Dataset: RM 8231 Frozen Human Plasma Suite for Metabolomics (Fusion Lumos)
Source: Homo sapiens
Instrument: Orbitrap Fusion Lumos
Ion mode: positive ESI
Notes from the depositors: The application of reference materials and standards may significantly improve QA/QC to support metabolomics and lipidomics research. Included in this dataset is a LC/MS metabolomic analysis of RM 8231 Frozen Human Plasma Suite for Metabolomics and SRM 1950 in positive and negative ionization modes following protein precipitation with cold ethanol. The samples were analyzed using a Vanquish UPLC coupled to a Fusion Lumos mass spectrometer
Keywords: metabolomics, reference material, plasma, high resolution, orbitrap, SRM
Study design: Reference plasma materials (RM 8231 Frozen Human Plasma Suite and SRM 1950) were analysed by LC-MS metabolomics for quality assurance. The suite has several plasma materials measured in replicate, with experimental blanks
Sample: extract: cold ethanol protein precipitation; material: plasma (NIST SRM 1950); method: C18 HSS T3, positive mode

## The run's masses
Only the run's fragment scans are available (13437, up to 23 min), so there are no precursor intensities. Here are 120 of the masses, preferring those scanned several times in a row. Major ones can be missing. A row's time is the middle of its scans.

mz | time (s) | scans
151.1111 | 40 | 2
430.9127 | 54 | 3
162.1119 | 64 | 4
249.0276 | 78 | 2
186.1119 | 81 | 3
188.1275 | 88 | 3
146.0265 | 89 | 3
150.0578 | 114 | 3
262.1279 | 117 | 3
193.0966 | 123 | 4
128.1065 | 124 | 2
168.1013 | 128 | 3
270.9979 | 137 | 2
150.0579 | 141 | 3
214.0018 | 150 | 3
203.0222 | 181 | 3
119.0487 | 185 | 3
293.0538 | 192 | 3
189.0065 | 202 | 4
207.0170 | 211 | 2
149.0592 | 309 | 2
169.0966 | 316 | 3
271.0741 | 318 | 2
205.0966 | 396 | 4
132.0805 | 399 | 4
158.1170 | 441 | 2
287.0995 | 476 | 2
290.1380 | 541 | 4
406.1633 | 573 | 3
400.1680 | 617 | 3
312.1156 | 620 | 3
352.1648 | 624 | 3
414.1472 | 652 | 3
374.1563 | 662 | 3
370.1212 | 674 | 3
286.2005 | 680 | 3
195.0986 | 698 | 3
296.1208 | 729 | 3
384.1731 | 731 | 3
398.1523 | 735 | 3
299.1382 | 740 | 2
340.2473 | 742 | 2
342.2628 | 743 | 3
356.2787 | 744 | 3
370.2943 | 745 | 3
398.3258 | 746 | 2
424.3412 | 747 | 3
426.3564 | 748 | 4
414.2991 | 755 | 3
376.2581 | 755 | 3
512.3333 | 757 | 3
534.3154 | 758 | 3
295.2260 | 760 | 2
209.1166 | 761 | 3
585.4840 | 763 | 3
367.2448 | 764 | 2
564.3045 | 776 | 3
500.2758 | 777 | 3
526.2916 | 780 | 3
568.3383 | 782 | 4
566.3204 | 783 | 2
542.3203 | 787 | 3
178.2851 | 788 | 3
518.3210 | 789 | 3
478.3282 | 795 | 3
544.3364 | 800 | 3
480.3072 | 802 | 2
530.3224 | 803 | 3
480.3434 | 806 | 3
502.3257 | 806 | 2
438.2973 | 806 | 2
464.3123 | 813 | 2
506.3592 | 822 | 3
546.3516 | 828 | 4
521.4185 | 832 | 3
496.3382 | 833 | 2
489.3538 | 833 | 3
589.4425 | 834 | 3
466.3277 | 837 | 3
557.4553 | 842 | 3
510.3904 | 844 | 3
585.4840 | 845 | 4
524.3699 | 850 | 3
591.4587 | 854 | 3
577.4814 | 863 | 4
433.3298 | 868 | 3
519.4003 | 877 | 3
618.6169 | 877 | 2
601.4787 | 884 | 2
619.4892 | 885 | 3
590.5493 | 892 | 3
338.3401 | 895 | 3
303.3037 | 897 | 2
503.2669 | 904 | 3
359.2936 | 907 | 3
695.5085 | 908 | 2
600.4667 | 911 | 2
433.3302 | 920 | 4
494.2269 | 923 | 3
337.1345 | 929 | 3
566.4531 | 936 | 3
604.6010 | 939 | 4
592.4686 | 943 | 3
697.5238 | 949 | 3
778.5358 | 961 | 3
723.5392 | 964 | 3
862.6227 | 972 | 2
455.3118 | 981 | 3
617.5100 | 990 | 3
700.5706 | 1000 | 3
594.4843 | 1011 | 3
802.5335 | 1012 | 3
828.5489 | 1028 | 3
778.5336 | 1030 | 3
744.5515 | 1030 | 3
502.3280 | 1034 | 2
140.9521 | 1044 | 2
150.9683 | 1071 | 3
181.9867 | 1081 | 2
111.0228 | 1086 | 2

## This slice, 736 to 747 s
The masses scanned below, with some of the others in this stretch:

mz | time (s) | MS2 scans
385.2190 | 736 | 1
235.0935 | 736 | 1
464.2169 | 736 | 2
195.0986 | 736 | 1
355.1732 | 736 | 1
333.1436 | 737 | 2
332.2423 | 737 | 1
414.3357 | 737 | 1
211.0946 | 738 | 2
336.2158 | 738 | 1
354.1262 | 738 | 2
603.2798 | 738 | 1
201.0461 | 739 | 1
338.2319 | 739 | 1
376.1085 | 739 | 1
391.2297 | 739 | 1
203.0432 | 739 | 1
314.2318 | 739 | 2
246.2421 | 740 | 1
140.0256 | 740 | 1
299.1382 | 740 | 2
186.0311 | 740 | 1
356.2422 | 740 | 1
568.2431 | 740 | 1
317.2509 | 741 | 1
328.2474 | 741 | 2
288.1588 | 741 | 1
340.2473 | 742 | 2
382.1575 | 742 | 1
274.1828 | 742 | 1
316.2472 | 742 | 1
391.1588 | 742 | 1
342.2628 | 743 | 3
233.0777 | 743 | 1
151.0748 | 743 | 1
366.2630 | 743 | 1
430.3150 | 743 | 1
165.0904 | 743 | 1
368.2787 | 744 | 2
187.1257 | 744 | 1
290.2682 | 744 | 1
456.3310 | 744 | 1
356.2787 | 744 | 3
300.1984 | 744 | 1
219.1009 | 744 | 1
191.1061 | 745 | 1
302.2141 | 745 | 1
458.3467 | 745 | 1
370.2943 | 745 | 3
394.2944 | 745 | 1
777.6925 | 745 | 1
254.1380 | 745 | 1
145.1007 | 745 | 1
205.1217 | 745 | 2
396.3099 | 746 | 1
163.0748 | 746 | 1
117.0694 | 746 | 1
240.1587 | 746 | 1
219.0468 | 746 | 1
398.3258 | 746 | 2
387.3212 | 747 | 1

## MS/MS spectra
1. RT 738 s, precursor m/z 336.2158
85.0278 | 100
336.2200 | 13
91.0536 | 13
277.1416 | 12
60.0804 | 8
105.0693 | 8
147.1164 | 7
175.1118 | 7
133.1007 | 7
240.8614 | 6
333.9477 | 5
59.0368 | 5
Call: Ion formula C19H30NO4+; adduct and structure open. Class: Fatty Acyls.
Annotated peaks: m/z 60.0804 C3H10N+; m/z 85.0278 C4H5O2+; m/z 91.0536 C7H7+; m/z 105.0693 C8H9+; m/z 133.1007 C10H13+; m/z 147.1164 C11H15+; m/z 277.1416 C16H21O4+ (C3H9N lost)

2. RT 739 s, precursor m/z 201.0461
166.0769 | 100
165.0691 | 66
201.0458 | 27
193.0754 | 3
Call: Ion formula C13H10Cl+; adduct and structure open. Class: Benzene and substituted derivatives.
Annotated peaks: m/z 165.0691 C13H9+ (HCl lost); m/z 166.0769 C13H10+•; m/z 201.0458 C13H10Cl+ precursor

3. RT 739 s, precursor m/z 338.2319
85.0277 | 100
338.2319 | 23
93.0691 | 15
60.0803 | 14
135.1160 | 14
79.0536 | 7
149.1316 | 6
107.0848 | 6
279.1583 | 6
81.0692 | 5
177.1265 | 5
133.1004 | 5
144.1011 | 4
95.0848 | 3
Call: [M+H]+ of CAR 12:3, C19H31NO4 (rule-based lipid annotation). The chain is known only by its carbons and double bonds.
Annotated peaks: m/z 60.0803 C3H10N+; m/z 79.0536 C6H7+; m/z 81.0692 C6H9+; m/z 85.0277 C4H5O2+; m/z 93.0691 C7H9+; m/z 107.0848 C8H11+; m/z 133.1004 C10H13+; m/z 135.1160 C10H15+; m/z 149.1316 C11H17+; m/z 177.1265 C12H17O+; m/z 279.1583 C16H23O4+ (C3H9N lost); m/z 338.2319 C19H32NO4+ precursor

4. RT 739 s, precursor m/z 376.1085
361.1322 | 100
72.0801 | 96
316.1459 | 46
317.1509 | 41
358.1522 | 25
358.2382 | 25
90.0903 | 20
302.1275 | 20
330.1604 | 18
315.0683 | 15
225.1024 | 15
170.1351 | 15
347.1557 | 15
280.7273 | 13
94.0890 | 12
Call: Ion formula C19H19N3NaO2S+; adduct and structure open. This ion alone may not settle the call.

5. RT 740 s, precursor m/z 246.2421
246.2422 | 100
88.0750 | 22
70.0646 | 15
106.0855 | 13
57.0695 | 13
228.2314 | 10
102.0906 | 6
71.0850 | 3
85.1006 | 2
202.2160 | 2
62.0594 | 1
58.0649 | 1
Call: Ion formula C14H32NO2+; adduct and structure open.
Annotated peaks: m/z 57.0695 C4H9+; m/z 71.0850 C5H11+; m/z 85.1006 C6H13+; m/z 202.2160 C12H28NO+ (C2H4O lost); m/z 228.2314 C14H30NO+ (H2O lost); m/z 246.2422 C14H32NO2+ precursor

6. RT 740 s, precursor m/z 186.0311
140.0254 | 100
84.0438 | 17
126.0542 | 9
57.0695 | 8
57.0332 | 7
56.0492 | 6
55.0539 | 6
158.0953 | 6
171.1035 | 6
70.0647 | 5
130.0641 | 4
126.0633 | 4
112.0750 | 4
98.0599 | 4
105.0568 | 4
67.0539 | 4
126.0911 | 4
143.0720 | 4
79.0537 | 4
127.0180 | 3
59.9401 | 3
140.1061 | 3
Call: C8H9ClNO2+; most likely C8H8ClNO2 as [M+H]+. No structure assigned.
Annotated peaks: m/z 55.0539 C4H7+; m/z 56.0492 C3H6N+; m/z 57.0332 C3H5O+; m/z 70.0647 C4H8N+; m/z 84.0438 C4H6NO+; m/z 98.0599 C5H8NO+ (C3HClO lost); m/z 126.0542 C6H8NO2+ (C2HCl lost); m/z 140.0254 C7H7ClN+ (CH2O2 lost)
Ranked candidates for C8H8ClNO2 [M+H]+: 2-(4-chloroanilino)acetic acid, O=C(O)CNc1ccc(Cl)cc1, p=0.30; something else, p=0.70

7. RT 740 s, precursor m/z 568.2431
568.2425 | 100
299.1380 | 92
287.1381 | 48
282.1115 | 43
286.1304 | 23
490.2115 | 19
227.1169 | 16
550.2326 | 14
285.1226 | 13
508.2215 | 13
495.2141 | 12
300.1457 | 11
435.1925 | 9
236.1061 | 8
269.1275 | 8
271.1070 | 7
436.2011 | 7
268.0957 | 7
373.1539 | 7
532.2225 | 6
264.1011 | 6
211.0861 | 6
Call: C33H34N3O6+; most likely C33H33N3O6 as [M+H]+. No structure assigned. Class: Tetrapyrroles and derivatives.
Annotated peaks: m/z 211.0861 C13H11N2O+; m/z 227.1169 C14H15N2O+; m/z 236.1061 C16H14NO+; m/z 264.1011 C17H14NO2+; m/z 268.0957 C16H14NO3+; m/z 269.1275 C16H17N2O2+; m/z 271.1070 C15H15N2O3+; m/z 282.1115 C17H16NO3+; m/z 285.1226 C16H17N2O3+; m/z 286.1304 C16H18N2O3+•; m/z 287.1381 C16H19N2O3+; m/z 299.1380 C17H19N2O3+; m/z 300.1457 C17H20N2O3+•; m/z 435.1925 C30H27O3+; m/z 495.2141 C32H31O5+ (CH3N3O lost); m/z 568.2425 C33H34N3O6+ precursor

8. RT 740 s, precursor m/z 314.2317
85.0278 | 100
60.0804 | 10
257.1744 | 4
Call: Ion formula C17H32NO4+; adduct and structure open. Class: Fatty Acyls.
Annotated peaks: m/z 60.0804 C3H10N+; m/z 85.0278 C4H5O2+

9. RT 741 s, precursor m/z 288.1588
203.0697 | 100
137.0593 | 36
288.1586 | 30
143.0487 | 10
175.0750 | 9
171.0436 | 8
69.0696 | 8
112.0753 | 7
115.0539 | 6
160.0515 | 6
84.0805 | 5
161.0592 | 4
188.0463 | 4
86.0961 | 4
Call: Ion formula C17H22NO3+; adduct and structure open. Class: Phenols.
Annotated peaks: m/z 69.0696 C5H9+; m/z 84.0805 C5H10N+; m/z 112.0753 C6H10NO+; m/z 115.0539 C9H7+; m/z 137.0593 C8H9O2+; m/z 143.0487 C10H7O+; m/z 161.0592 C10H9O2+; m/z 171.0436 C11H7O2+; m/z 175.0750 C11H11O2+; m/z 203.0697 C12H11O3+ (C5H11N lost); m/z 288.1586 C17H22NO3+ precursor

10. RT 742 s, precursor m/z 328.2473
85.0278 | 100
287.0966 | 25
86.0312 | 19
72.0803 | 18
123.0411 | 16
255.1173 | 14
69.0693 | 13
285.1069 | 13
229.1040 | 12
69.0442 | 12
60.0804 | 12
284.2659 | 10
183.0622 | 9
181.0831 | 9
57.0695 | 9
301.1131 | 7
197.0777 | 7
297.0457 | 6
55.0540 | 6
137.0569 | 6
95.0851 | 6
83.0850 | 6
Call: C18H34NO4+; most likely C18H33NO4 as [M+H]+. No structure assigned. Class: Fatty Acyls.
Annotated peaks: m/z 55.0540 C4H7+; m/z 57.0695 C4H9+; m/z 60.0804 C3H10N+; m/z 69.0693 C5H9+; m/z 72.0803 C4H10N+; m/z 83.0850 C6H11+; m/z 85.0278 C4H5O2+; m/z 95.0851 C7H11+

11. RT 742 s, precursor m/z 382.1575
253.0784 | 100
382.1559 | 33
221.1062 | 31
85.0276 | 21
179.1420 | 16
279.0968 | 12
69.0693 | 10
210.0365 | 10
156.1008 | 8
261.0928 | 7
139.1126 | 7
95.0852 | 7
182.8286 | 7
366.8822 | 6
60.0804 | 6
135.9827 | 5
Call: C21H24N3O2S+; most likely C21H23N3O2S as [M+H]+. No structure assigned. Class: Benzothiazepines.
Annotated peaks: m/z 60.0804 C3H10N+; m/z 69.0693 C5H9+; m/z 85.0276 C4H5O2+; m/z 95.0852 C7H11+; m/z 156.1008 C8H14NO2+; m/z 179.1420 C12H19O+; m/z 210.0365 C13H8NS+; m/z 221.1062 C15H13N2+; m/z 253.0784 C15H13N2S+; m/z 261.0928 C15H17O2S+; m/z 382.1559 C21H24N3O2S+ precursor

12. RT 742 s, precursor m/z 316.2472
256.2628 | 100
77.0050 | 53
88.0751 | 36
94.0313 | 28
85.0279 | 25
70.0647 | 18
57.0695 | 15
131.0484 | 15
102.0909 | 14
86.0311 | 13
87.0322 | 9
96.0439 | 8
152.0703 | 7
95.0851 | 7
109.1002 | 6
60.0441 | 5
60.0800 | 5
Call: Ion formula C17H34NO4+; adduct and structure open.
Annotated peaks: m/z 57.0695 C4H9+; m/z 85.0279 C4H5O2+; m/z 95.0851 C7H11+; m/z 109.1002 C8H13+; m/z 131.0484 C9H7O+; m/z 152.0703 C8H10NO2+

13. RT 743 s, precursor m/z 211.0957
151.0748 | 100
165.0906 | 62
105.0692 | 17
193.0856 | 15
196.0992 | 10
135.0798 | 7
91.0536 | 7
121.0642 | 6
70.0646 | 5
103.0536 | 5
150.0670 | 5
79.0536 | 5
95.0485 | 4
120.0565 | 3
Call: C11H15O4+; most likely C11H14O4 as [M+H]+. No structure assigned. Class: Phenylpropanoic acids.
Annotated peaks: m/z 79.0536 C6H7+; m/z 91.0536 C7H7+; m/z 103.0536 C8H7+; m/z 105.0692 C8H9+; m/z 121.0642 C8H9O+ (C3H6O3 lost); m/z 135.0798 C9H11O+ (C2H4O3 lost); m/z 151.0748 C9H11O2+ (C2H4O2 lost); m/z 165.0906 C10H13O2+ (CH2O2 lost); m/z 193.0856 C11H13O3+ (H2O lost)
Ranked candidates for C11H14O4 [M+H]+: 3-(3,5-dimethoxyphenyl)propanoic acid, COc1cc(CCC(=O)O)cc(OC)c1, p=0.38; something else, p=0.62

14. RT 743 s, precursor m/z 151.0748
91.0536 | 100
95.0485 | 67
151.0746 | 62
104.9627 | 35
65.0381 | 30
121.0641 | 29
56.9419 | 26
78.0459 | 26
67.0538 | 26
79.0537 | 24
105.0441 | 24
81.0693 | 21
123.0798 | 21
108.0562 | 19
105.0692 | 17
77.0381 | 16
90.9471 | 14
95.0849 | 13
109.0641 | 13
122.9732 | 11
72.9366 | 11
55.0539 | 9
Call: Ion formula C9H11O2+; adduct and structure open.
Annotated peaks: m/z 55.0539 C4H7+ (C5H4O2 lost); m/z 65.0381 C5H5+ (C4H6O2 lost); m/z 67.0538 C5H7+ (C4H4O2 lost); m/z 77.0381 C6H5+ (C3H6O2 lost); m/z 78.0459 C6H6+•; m/z 79.0537 C6H7+ (C3H4O2 lost); m/z 81.0693 C6H9+ (C3H2O2 lost); m/z 91.0536 C7H7+ (C2H4O2 lost); m/z 95.0485 C6H7O+ (C3H4O lost); m/z 95.0849 C7H11+ (C2O2 lost); m/z 105.0692 C8H9+ (CH2O2 lost); m/z 108.0562 C7H8O+•; m/z 109.0641 C7H9O+ (C2H2O lost); m/z 121.0641 C8H9O+ (CH2O lost); m/z 123.0798 C8H11O+ (CO lost); m/z 151.0746 C9H11O2+ precursor

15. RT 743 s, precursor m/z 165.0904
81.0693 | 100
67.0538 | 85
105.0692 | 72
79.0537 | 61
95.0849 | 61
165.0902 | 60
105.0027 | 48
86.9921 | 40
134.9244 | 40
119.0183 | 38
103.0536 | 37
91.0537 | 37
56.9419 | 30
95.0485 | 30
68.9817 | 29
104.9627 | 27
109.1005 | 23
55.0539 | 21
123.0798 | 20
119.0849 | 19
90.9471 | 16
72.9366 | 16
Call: Ion formula C10H13O2+; adduct and structure open.
Annotated peaks: m/z 55.0539 C4H7+; m/z 67.0538 C5H7+ (C5H6O2 lost); m/z 79.0537 C6H7+ (C4H6O2 lost); m/z 81.0693 C6H9+ (C4H4O2 lost); m/z 91.0537 C7H7+ (C3H6O2 lost); m/z 95.0485 C6H7O+ (C4H6O lost); m/z 95.0849 C7H11+ (C3H2O2 lost); m/z 103.0536 C8H7+ (C2H6O2 lost); m/z 105.0692 C8H9+ (C2H4O2 lost); m/z 109.1005 C8H13+ (C2O2 lost); m/z 119.0849 C9H11+ (CH2O2 lost); m/z 123.0798 C8H11O+ (C2H2O lost); m/z 165.0902 C10H13O2+ precursor

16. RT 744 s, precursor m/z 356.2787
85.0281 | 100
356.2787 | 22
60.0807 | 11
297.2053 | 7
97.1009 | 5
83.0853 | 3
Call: Fragments are those of a acylcarnitine. Mass fits CAR 13:1, C20H37NO4, as [M+H]+.
Annotated peaks: m/z 60.0807 C3H10N+; m/z 85.0281 C4H5O2+; m/z 97.1009 C7H13+; m/z 356.2787 C20H38NO4+ precursor

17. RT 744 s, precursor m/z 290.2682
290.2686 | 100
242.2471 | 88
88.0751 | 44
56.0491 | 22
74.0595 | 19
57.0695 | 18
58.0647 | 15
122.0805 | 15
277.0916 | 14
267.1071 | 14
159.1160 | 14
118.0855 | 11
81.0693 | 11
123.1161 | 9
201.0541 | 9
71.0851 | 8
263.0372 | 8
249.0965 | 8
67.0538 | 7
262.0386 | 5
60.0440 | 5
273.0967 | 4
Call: Ion formula C16H36NO3+; adduct and structure open. Class: Organonitrogen compounds.
Annotated peaks: m/z 56.0491 C3H6N+; m/z 57.0695 C4H9+; m/z 58.0647 C3H8N+; m/z 60.0440 C2H6NO+; m/z 67.0538 C5H7+; m/z 71.0851 C5H11+; m/z 74.0595 C3H8NO+; m/z 81.0693 C6H9+; m/z 88.0751 C4H10NO+; m/z 118.0855 C5H12NO2+; m/z 122.0805 C4H12NO3+; m/z 123.1161 C9H15+; m/z 242.2471 C15H32NO+ (CH4O2 lost); m/z 290.2686 C16H36NO3+ precursor
Ranked candidates for C16H35NO3 [M+H]+: N,N-bis(2-hydroxyethyl)dodecan-1-amine oxide, CCCCCCCCCCCC[N+]([O-])(CCO)CCO, p=0.52; something else, p=0.48

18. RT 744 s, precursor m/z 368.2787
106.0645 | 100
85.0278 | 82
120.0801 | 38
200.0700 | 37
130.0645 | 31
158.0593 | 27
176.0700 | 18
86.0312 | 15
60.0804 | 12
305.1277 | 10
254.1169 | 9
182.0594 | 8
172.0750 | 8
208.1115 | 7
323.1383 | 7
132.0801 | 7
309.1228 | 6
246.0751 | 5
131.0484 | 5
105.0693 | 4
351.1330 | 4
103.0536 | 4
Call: Ion formula C21H38NO4+; adduct and structure open. Class: Fatty Acyls.
Annotated peaks: m/z 60.0804 C3H10N+; m/z 85.0278 C4H5O2+; m/z 103.0536 C8H7+; m/z 105.0693 C8H9+; m/z 106.0645 C7H8N+; m/z 120.0801 C8H10N+; m/z 130.0645 C9H8N+; m/z 131.0484 C9H7O+; m/z 132.0801 C9H10N+; m/z 158.0593 C10H8NO+; m/z 172.0750 C11H10NO+; m/z 176.0700 C10H10NO2+

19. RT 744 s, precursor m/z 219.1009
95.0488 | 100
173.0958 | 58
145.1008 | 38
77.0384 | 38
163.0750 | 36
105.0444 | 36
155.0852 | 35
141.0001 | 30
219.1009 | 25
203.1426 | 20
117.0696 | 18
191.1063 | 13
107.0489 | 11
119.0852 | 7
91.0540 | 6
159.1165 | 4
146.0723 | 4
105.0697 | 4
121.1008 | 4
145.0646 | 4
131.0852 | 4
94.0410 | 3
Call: Ion formula C13H15O3+; adduct and structure open.
Annotated peaks: m/z 77.0384 C6H5+; m/z 91.0540 C7H7+; m/z 95.0488 C6H7O+; m/z 105.0697 C8H9+; m/z 117.0696 C9H9+; m/z 119.0852 C9H11+; m/z 145.1008 C11H13+ (C2H2O3 lost); m/z 155.0852 C12H11+ (CH2O2 + H2O lost); m/z 163.0750 C10H11O2+ (C3H4O lost); m/z 173.0958 C12H13O+ (CH2O2 lost); m/z 191.1063 C12H15O2+ (CO lost); m/z 219.1009 C13H15O3+ precursor

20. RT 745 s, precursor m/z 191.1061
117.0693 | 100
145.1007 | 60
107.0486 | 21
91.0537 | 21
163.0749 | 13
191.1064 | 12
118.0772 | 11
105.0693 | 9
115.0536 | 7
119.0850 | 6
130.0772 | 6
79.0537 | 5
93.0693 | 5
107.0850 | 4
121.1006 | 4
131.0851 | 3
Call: Ion formula C12H15O2+; adduct and structure open. Possibly formed in the source.
Annotated peaks: m/z 79.0537 C6H7+; m/z 91.0537 C7H7+; m/z 93.0693 C7H9+ (C5H6O2 lost); m/z 105.0693 C8H9+ (C4H6O2 lost); m/z 107.0486 C7H7O+ (C5H8O lost); m/z 107.0850 C8H11+ (C4H4O2 lost); m/z 115.0536 C9H7+ (C3H8O2 lost); m/z 117.0693 C9H9+ (C3H6O2 lost); m/z 118.0772 C9H10+•; m/z 119.0850 C9H11+ (C3H4O2 lost); m/z 145.1007 C11H13+ (CH2O2 lost); m/z 163.0749 C10H11O2+ (C2H4 lost); m/z 191.1064 C12H15O2+ precursor

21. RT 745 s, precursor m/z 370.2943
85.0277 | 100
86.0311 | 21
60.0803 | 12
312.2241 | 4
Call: [M+H]+ of CAR 14:1, C21H39NO4 (rule-based lipid annotation).
Annotated peaks: m/z 60.0803 C3H10N+; m/z 85.0277 C4H5O2+

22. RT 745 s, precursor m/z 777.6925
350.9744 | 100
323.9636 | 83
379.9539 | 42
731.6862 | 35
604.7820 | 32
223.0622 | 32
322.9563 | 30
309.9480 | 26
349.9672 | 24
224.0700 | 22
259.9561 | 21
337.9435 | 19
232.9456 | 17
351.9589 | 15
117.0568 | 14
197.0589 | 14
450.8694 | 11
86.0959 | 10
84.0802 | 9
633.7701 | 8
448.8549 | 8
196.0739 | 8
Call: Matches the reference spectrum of Thyroxine. Formula C15H11I4NO4, ion [M+H]+, structure NC(Cc1cc(I)c(Oc2cc(I)c(O)c(I)c2)c(I)c1)C(=O)O. Compound class: Organic acids and derivatives > Carboxylic acids and derivatives.

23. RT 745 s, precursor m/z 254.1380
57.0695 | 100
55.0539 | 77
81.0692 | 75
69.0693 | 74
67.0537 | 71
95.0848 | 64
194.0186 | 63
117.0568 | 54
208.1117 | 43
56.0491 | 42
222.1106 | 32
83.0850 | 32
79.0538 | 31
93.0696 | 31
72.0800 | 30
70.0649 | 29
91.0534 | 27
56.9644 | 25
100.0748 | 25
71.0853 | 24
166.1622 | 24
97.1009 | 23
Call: Ion formula C13H20NO4+; adduct and structure open.
Annotated peaks: m/z 55.0539 C4H7+; m/z 57.0695 C4H9+; m/z 67.0537 C5H7+; m/z 69.0693 C5H9+; m/z 71.0853 C5H11+; m/z 79.0538 C6H7+; m/z 81.0692 C6H9+; m/z 83.0850 C6H11+; m/z 91.0534 C7H7+; m/z 93.0696 C7H9+; m/z 95.0848 C7H11+; m/z 97.1009 C7H13+; m/z 222.1106 C12H16NO3+ (CH4O lost)

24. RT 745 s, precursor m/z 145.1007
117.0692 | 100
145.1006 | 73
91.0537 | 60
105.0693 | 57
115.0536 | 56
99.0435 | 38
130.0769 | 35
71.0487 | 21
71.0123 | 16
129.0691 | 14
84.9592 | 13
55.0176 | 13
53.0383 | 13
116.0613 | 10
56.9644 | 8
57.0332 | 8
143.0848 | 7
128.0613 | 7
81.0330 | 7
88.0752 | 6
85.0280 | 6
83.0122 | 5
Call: Ion formula C11H13+; adduct and structure open.
Annotated peaks: m/z 53.0383 C4H5+ (C7H8 lost); m/z 91.0537 C7H7+ (C4H6 lost); m/z 105.0693 C8H9+ (C3H4 lost); m/z 115.0536 C9H7+ (C2H6 lost); m/z 117.0692 C9H9+ (C2H4 lost); m/z 129.0691 C10H9+ (CH4 lost); m/z 130.0769 C10H10+•; m/z 145.1006 C11H13+ precursor

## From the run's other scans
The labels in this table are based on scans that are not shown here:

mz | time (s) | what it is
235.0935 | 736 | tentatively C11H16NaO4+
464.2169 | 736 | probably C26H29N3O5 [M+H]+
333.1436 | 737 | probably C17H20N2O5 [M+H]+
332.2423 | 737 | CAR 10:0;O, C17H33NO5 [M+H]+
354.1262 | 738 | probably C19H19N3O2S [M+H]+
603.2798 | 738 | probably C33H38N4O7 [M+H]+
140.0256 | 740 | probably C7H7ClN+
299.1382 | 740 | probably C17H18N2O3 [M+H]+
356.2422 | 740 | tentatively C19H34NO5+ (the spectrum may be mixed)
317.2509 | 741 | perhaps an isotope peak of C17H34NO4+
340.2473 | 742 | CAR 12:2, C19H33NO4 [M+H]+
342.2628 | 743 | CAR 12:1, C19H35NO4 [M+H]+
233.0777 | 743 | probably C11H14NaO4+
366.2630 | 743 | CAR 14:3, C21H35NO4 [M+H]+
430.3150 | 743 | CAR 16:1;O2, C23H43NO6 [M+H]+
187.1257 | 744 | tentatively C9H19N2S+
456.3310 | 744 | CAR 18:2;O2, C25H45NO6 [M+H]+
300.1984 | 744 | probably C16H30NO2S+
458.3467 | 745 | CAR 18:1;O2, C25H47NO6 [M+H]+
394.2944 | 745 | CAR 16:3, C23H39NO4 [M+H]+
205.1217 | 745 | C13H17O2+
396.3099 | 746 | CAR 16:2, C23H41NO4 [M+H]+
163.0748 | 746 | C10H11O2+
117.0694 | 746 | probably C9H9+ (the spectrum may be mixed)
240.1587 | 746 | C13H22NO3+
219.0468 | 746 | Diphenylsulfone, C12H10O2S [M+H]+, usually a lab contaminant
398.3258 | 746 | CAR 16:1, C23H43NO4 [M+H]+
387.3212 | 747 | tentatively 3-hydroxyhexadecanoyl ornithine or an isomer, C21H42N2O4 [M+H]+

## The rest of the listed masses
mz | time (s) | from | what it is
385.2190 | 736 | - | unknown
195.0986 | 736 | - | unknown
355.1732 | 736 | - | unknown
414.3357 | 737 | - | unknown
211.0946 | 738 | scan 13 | probably C11H14O4 [M+H]+
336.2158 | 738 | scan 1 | C19H30NO4+
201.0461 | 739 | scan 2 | C13H10Cl+
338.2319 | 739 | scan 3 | CAR 12:3, C19H31NO4 [M+H]+
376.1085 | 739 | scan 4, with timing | probably [M+Na]+ of the molecule that gives 354.1262 (C19H19N3O2S)
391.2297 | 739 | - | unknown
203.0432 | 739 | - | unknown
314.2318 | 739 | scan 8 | C17H32NO4+
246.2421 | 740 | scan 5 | C14H32NO2+
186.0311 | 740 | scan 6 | probably C8H8ClNO2 [M+H]+
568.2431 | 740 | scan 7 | probably C33H33N3O6 [M+H]+
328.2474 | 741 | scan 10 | probably C18H33NO4 [M+H]+
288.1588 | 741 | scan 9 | C17H22NO3+
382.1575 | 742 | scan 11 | probably C21H23N3O2S [M+H]+
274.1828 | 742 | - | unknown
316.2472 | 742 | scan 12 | C17H34NO4+
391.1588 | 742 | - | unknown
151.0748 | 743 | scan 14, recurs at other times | C9H11O2+ (perhaps background, or a peak's tail)
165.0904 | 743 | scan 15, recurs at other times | C10H13O2+ (perhaps background, or a peak's tail)
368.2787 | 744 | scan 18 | C21H38NO4+
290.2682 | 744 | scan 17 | C16H36NO3+
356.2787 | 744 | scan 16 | CAR 13:1, C20H37NO4 [M+H]+
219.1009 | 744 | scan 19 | C13H15O3+
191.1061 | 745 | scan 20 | C12H15O2+
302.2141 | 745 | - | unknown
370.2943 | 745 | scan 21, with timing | CAR 14:1, C21H39NO4 [M+H]+, though it may just be [M+H-NH3]+ of the molecule that gives 387.3212 (tentatively 3-hydroxyhexadecanoyl ornithine or an isomer)
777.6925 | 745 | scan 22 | putatively Thyroxine, C15H11I4NO4 [M+H]+
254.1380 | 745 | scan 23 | C13H20NO4+
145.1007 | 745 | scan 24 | C11H13+

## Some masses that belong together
- At 738 s, 2 masses probably come from one molecule, C19H19N3O2S: 354.1262 [M+H]+ and 376.1085 [M+Na]+.